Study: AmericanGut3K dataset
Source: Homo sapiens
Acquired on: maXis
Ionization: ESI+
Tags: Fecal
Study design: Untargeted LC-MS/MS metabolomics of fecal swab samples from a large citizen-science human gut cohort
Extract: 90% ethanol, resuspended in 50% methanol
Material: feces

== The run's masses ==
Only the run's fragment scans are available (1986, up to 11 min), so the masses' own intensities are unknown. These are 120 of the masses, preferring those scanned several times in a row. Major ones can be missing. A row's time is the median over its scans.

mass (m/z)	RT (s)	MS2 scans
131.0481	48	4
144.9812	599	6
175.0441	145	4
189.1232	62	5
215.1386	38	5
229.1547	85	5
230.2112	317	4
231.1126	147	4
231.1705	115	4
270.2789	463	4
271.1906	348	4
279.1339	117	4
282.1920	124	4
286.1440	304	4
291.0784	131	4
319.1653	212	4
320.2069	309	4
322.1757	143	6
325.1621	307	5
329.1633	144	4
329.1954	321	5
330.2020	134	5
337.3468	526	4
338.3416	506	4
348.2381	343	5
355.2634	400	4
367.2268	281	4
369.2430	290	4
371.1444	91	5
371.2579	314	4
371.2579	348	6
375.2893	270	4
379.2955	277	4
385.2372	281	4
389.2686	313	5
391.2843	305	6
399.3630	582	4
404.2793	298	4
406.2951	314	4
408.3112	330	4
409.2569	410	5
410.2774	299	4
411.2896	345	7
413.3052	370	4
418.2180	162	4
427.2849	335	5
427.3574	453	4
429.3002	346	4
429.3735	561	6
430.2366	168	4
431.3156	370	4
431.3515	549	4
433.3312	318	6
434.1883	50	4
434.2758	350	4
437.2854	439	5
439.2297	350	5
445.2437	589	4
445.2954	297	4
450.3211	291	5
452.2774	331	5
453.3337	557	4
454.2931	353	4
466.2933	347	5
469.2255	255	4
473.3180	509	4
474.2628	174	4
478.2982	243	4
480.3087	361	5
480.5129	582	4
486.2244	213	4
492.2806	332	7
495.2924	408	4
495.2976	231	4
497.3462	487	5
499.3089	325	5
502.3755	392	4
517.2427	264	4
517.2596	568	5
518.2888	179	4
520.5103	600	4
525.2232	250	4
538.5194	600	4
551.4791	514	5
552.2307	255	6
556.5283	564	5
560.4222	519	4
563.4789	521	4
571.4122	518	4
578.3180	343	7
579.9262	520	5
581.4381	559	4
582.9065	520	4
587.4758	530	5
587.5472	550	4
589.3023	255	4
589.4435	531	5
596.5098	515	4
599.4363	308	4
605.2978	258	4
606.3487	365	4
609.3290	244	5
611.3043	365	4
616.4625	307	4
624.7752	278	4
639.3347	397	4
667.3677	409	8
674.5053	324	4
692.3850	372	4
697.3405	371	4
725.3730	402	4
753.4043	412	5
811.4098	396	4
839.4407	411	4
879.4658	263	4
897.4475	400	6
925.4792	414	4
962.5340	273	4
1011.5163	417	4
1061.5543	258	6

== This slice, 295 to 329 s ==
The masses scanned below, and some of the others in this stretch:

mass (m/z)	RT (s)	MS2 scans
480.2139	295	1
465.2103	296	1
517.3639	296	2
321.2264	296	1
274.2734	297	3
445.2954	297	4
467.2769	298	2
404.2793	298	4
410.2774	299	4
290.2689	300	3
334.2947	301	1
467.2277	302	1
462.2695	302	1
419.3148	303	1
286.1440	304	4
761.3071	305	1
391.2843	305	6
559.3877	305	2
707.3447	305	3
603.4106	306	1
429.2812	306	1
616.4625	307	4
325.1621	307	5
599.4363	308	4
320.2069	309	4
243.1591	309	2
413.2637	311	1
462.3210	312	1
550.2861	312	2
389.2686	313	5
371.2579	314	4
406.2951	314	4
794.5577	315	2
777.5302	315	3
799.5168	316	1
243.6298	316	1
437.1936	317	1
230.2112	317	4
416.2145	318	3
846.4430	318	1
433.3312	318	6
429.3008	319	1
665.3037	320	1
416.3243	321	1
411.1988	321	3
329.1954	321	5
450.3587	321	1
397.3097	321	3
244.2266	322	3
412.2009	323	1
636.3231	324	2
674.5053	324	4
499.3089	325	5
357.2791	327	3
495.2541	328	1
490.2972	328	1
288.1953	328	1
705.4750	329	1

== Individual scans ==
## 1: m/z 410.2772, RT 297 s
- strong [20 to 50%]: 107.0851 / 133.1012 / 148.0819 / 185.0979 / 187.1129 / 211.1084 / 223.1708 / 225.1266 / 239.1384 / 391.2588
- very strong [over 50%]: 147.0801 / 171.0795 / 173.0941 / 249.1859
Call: Low-mass fragments fit 133.1012 C10H13+, 107.0851 C8H11+. No confident formula. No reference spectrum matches.

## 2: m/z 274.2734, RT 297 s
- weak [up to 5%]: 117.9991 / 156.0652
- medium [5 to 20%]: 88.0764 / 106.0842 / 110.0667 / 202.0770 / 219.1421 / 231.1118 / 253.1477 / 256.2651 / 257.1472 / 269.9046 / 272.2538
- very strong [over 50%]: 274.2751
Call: Composition C16H36NO2+; not identified further.

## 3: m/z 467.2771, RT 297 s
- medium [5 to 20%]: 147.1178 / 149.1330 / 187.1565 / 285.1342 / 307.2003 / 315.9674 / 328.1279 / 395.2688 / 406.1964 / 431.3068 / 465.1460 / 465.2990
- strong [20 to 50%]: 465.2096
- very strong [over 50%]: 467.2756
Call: Composition C27H40NaO5+; not identified further. This ion alone may not settle the call.

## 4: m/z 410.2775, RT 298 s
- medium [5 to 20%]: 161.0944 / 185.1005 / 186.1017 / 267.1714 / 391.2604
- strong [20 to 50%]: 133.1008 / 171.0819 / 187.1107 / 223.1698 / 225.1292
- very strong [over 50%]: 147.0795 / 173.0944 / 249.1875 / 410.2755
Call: Low-mass fragments fit 133.1008 C10H13+. No confident formula. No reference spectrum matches.

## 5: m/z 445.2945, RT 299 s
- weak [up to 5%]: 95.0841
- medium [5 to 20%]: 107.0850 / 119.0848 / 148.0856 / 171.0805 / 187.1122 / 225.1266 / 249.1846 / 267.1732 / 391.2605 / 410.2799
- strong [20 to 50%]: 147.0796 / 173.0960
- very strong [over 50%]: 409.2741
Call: Ion C27H41O5+, likely [M+H]+ of C27H40O5; structure open. Estimated probability 0.96. Class: Steroids and steroid derivatives.

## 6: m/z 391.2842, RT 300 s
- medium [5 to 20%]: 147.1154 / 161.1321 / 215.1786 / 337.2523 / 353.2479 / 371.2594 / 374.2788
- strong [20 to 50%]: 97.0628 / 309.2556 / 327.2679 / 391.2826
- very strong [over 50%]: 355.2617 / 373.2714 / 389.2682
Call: Neutral losses: H2O to 373.2714, 2 H2O to 355.2617, 3 H2O to 337.2523, CH2O2 + H2O to 327.2679. Peaks explained: 373.2714 C24H37O3+, 355.2617 C24H35O2+, 327.2679 C23H35O+, 309.2556 C23H33+, 215.1786 C16H23+, 161.1321 C12H17+. Composition C24H39O4+; not identified further. Estimated probability 1.00. Class: Steroids and steroid derivatives.

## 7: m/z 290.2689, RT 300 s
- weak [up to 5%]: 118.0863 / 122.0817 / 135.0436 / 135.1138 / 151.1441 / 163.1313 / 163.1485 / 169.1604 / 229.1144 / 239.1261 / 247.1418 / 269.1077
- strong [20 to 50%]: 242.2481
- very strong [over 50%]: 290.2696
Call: Fragments: 242.2481 C15H32NO+, 122.0817 C4H12NO3+, 118.0863 C5H12NO2+. Ion formula probably C16H36NO3+. Estimated probability 0.67.

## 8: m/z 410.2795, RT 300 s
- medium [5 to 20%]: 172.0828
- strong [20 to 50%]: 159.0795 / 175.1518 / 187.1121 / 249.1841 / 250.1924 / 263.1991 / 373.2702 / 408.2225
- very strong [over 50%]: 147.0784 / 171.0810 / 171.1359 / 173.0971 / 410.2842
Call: Ion formula probably C25H36N3O2+. Estimated probability 0.68.

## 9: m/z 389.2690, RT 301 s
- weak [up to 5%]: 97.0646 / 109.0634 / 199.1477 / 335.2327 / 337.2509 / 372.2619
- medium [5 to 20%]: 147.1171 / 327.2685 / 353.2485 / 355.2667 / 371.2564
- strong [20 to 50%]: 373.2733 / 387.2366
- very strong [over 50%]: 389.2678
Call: Neutral losses: H2O to 371.2564, 2 H2O to 353.2485. Ion C24H37O4+, likely [M+H]+ of C24H36O4; structure open.

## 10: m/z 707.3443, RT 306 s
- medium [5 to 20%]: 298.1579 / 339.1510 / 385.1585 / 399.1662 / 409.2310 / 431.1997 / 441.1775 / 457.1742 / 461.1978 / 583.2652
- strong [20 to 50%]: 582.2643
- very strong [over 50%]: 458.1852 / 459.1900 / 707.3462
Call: No confident formula. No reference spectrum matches.

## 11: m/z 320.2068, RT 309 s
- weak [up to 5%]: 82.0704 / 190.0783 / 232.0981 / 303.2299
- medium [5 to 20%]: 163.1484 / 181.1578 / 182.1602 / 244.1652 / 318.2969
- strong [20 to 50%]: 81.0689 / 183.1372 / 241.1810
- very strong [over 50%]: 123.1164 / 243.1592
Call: Fragments: 243.1592 C13H23O4+, 123.1164 C9H15+. Ion C15H30NO6+, likely [M+NH4]+ of C15H26O6; structure open. Estimated probability 0.95.

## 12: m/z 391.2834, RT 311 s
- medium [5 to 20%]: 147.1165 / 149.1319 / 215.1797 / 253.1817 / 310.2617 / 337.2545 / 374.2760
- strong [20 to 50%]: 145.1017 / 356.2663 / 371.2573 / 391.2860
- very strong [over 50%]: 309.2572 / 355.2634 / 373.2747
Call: Losses: H2O (water) to 373.2747, H4O2 (two waters) to 355.2634. Formula C24H38O4, ion [M+H]+. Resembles 12-Ketolithocholic acid (CC(CCC(=O)O)C1CCC2C3CCC4CC(O)CCC4(C)C3CC(=O)C12C) but not peak for peak; possibly an isomer.

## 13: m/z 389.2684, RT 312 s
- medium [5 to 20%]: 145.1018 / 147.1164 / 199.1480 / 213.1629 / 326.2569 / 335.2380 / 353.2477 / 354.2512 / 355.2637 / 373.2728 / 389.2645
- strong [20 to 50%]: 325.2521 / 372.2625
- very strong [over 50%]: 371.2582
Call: Assigned ions: 371.2582 C24H35O3+, 353.2477 C24H33O2+, 335.2380 C24H31O+, 325.2521 C23H33O+, 147.1164 C11H15+, 145.1018 C11H13+. Composition C24H37O4+; not identified further. Estimated probability 1.00. Class: Steroids and steroid derivatives.

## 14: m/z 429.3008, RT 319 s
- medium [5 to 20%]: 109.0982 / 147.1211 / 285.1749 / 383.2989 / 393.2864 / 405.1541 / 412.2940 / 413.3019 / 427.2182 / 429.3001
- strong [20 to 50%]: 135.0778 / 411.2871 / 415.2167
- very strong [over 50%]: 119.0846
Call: Assigned ions: 411.2871 C27H39O3+, 119.0846 C9H11+. Composition C27H41O4+; not identified further. Estimated probability 0.97.

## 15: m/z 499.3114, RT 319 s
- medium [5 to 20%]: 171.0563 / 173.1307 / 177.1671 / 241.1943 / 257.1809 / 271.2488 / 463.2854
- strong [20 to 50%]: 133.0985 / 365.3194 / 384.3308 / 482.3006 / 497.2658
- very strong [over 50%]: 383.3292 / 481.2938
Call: Ion formula probably C27H47O6S+. This scan alone may not settle the call. Much of the strong signal is not assigned to this ion.

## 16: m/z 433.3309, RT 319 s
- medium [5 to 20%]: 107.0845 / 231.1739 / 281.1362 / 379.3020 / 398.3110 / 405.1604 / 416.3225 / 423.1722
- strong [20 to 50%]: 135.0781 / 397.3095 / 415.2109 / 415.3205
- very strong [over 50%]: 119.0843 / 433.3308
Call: Neutral losses: H2O to 415.3205, 2 H2O to 397.3095. Composition C27H45O4+; not identified further. This scan alone may not settle the call.

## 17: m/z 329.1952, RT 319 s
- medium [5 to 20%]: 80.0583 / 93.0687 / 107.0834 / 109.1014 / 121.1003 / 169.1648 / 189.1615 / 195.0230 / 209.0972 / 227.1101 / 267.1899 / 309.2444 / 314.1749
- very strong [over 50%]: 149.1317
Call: Neutral losses: C6H12O6 to 149.1317. Ion formula probably C17H29O6+. Estimated probability 0.59.

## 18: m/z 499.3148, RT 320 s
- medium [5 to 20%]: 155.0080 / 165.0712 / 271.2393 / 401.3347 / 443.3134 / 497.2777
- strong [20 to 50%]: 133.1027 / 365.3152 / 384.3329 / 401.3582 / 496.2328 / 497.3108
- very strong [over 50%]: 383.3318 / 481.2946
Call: No confident formula. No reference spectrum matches.

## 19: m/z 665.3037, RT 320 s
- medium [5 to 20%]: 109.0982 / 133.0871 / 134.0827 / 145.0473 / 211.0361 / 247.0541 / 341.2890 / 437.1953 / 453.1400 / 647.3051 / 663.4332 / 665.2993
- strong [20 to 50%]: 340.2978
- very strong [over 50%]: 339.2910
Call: No confident formula. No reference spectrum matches.

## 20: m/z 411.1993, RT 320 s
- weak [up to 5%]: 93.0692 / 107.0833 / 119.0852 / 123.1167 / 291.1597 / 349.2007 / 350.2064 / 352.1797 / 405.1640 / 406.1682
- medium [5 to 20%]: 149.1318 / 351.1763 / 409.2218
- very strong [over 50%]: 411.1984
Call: Neutral losses: C2H4O2 to 351.1763. Fragment formulas: 351.1763 C17H28NaO6+, 291.1597 C17H23O4+, 149.1318 C11H17+, 123.1167 C9H15+, 119.0852 C9H11+, 93.0692 C7H9+. Ion C19H32NaO8+, likely [M+Na]+ of C19H32O8; structure open. Estimated probability 0.94. Class: Carboxylic acids and derivatives.

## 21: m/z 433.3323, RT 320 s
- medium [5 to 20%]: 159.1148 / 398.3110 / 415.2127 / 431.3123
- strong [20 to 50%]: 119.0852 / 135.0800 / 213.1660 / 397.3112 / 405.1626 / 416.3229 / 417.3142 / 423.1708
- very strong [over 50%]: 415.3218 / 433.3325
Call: Neutral losses: H2O to 415.3218, 2 H2O to 397.3112. Composition C27H45O4+; not identified further.

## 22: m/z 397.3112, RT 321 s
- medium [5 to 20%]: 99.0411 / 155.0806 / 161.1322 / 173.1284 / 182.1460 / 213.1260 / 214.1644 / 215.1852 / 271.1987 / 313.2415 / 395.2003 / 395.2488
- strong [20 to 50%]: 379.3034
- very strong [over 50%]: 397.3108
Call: Ion formula probably C27H41O2+. This scan alone may not settle the call.

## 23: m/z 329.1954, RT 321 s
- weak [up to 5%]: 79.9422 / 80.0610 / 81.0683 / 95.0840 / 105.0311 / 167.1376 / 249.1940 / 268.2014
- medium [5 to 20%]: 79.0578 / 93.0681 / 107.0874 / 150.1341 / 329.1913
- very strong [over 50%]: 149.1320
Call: Neutral losses: C6H12O6 to 149.1320. Ion C17H29O6+, likely [M+H]+ of C17H28O6; structure open. This scan alone may not settle the call. Estimated probability 0.73.

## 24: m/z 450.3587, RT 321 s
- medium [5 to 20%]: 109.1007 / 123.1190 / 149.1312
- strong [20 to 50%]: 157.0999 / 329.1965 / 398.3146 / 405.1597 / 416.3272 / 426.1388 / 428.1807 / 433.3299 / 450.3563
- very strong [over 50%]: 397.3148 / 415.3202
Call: Composition C27H48NO4+; not identified further. Estimated probability 0.97. Class: Steroids and steroid derivatives.

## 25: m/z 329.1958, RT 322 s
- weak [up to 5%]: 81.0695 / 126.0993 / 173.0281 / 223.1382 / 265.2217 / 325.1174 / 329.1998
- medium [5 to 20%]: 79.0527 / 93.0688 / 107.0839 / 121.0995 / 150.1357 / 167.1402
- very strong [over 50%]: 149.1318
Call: Neutral losses: C6H12O6 to 149.1318. Ion C17H29O6+, likely [M+H]+ of C17H28O6; structure open. This scan alone may not settle the call. Estimated probability 0.73.

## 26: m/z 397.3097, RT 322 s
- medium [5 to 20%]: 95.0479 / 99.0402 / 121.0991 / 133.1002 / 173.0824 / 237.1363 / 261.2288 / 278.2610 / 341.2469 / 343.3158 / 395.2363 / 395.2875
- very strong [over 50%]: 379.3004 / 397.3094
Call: Neutral losses: C4H8 to 341.2469. Ion formula probably C27H41O2+.

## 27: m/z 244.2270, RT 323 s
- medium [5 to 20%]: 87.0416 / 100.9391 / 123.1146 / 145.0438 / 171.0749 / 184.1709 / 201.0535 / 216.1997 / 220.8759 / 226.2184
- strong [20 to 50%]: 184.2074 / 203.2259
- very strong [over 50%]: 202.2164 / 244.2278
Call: Neutral losses: C2H2O to 202.2164. Ion C14H30NO2+, likely [M+H]+ of C14H29NO2; structure open. This scan alone may not settle the call. Estimated probability 0.82.
Ranked candidates for C14H29NO2 [M+H]+:
  N-lauroylethanolamine, CCCCCCCCCCCC(=O)NCCO, p=0.31
  not listed, p=0.69

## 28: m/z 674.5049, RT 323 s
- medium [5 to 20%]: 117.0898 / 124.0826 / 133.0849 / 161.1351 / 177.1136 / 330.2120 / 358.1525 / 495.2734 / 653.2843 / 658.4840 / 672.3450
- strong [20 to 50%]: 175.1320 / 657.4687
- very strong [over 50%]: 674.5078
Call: Ion formula probably C33H72NO12+. This scan alone may not settle the call.

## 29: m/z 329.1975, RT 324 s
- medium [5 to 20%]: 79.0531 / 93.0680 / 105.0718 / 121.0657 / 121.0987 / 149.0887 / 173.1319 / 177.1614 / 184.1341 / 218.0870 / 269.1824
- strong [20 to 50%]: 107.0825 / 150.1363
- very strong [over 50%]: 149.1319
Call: Ion C17H29O6+, likely [M+H]+ of C17H28O6; structure open. This scan alone may not settle the call. Estimated probability 0.81.

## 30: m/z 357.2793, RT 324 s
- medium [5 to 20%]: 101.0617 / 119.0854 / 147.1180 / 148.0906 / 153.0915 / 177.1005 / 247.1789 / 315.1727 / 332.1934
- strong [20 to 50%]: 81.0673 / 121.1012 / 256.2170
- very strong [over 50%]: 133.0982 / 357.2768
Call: Ion formula probably C24H37O2+.

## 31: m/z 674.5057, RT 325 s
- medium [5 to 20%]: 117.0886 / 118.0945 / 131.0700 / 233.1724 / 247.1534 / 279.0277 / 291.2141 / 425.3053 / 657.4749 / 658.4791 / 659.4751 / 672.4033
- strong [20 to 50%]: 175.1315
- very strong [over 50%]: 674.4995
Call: Ion formula probably C33H72NO12+. This scan alone may not settle the call.

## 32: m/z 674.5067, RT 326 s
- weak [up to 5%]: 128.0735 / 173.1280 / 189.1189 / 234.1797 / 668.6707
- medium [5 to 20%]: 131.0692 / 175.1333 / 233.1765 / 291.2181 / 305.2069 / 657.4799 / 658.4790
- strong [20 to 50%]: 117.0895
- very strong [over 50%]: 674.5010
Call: Neutral losses: NH3 to 657.4799. Ion formula probably C33H72NO12+. This scan alone may not settle the call.

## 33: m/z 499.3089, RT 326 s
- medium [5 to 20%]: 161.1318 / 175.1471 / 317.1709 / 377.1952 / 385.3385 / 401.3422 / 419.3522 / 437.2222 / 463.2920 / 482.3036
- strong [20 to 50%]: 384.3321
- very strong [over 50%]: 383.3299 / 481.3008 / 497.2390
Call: Neutral losses: SO3 to 419.3522. Ion formula probably C27H47O6S+. This scan alone may not settle the call. Much of the strong signal is not assigned to this ion.

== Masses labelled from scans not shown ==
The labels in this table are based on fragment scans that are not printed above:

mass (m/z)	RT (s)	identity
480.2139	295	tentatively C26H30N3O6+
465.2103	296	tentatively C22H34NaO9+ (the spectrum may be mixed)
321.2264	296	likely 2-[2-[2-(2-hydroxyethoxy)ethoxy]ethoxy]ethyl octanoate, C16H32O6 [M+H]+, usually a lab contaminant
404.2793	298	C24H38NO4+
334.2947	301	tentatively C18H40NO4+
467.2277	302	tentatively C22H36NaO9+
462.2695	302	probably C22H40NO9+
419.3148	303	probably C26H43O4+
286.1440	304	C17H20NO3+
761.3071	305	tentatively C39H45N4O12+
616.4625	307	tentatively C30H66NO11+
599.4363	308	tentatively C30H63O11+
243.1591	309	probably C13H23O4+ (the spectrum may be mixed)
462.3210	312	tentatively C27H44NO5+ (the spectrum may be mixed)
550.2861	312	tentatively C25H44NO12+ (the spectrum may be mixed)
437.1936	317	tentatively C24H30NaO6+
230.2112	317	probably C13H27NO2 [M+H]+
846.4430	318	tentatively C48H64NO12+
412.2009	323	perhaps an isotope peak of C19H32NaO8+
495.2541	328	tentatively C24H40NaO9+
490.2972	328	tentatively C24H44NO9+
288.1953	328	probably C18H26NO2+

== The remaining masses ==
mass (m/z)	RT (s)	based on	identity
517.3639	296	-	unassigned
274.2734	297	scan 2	probably C16H36NO2+
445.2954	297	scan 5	probably C27H40O5 [M+H]+
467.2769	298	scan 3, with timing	probably [M+Na]+ of the molecule that gives 445.2954 (C27H40O5)
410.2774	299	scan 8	tentatively C25H36N3O2+
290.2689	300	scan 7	tentatively C16H36NO3+
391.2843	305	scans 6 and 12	tentatively 12-Ketolithocholic acid or an isomer, C24H38O4 [M+H]+
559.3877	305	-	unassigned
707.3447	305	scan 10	unassigned
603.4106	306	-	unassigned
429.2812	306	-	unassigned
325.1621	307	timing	probably [M+Na]+ of the molecule that gives 320.2069 (C15H26O6)
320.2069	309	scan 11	probably C15H26O6 [M+NH4]+
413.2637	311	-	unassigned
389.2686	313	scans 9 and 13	probably C24H36O4 [M+H]+
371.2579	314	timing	probably [M+H-H2O]+ of the molecule that gives 389.2686 (C24H36O4)
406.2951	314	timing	probably [M+NH4]+ of the molecule that gives 389.2686 (C24H36O4)
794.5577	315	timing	probably [2M+NH4]+ of the molecule that gives 389.2686 (C24H36O4)
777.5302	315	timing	probably [2M+H]+ of the molecule that gives 389.2686 (C24H36O4)
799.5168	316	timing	probably [2M+Na]+ of the molecule that gives 389.2686 (C24H36O4)
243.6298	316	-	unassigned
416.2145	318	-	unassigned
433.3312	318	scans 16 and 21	probably C27H45O4+
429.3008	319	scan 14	C27H41O4+
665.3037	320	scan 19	unassigned
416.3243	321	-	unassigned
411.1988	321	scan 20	probably C19H32O8 [M+Na]+
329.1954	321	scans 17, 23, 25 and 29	probably C17H28O6 [M+H]+
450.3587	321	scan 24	C27H48NO4+
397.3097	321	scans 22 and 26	tentatively C27H41O2+
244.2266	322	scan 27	probably C14H29NO2 [M+H]+
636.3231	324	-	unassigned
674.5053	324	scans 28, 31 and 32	tentatively C33H72NO12+
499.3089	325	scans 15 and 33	tentatively C27H47O6S+ (the spectrum may be mixed)
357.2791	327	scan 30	tentatively C24H37O2+
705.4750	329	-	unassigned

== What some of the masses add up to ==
- At 297 s, 2 masses probably come from one molecule, C27H40O5: 445.2954 [M+H]+ and 467.2769 [M+Na]+.
- At 309 s, 2 masses probably come from one molecule, C15H26O6: 320.2069 [M+NH4]+ and 325.1621 [M+Na]+.
- At 313 s, 6 masses probably come from one molecule, C24H36O4: 389.2686 [M+H]+, 406.2951 [M+NH4]+, 371.2579 [M+H-H2O]+, 777.5302 [2M+H]+, 799.5168 [2M+Na]+ and 794.5577 [2M+NH4]+.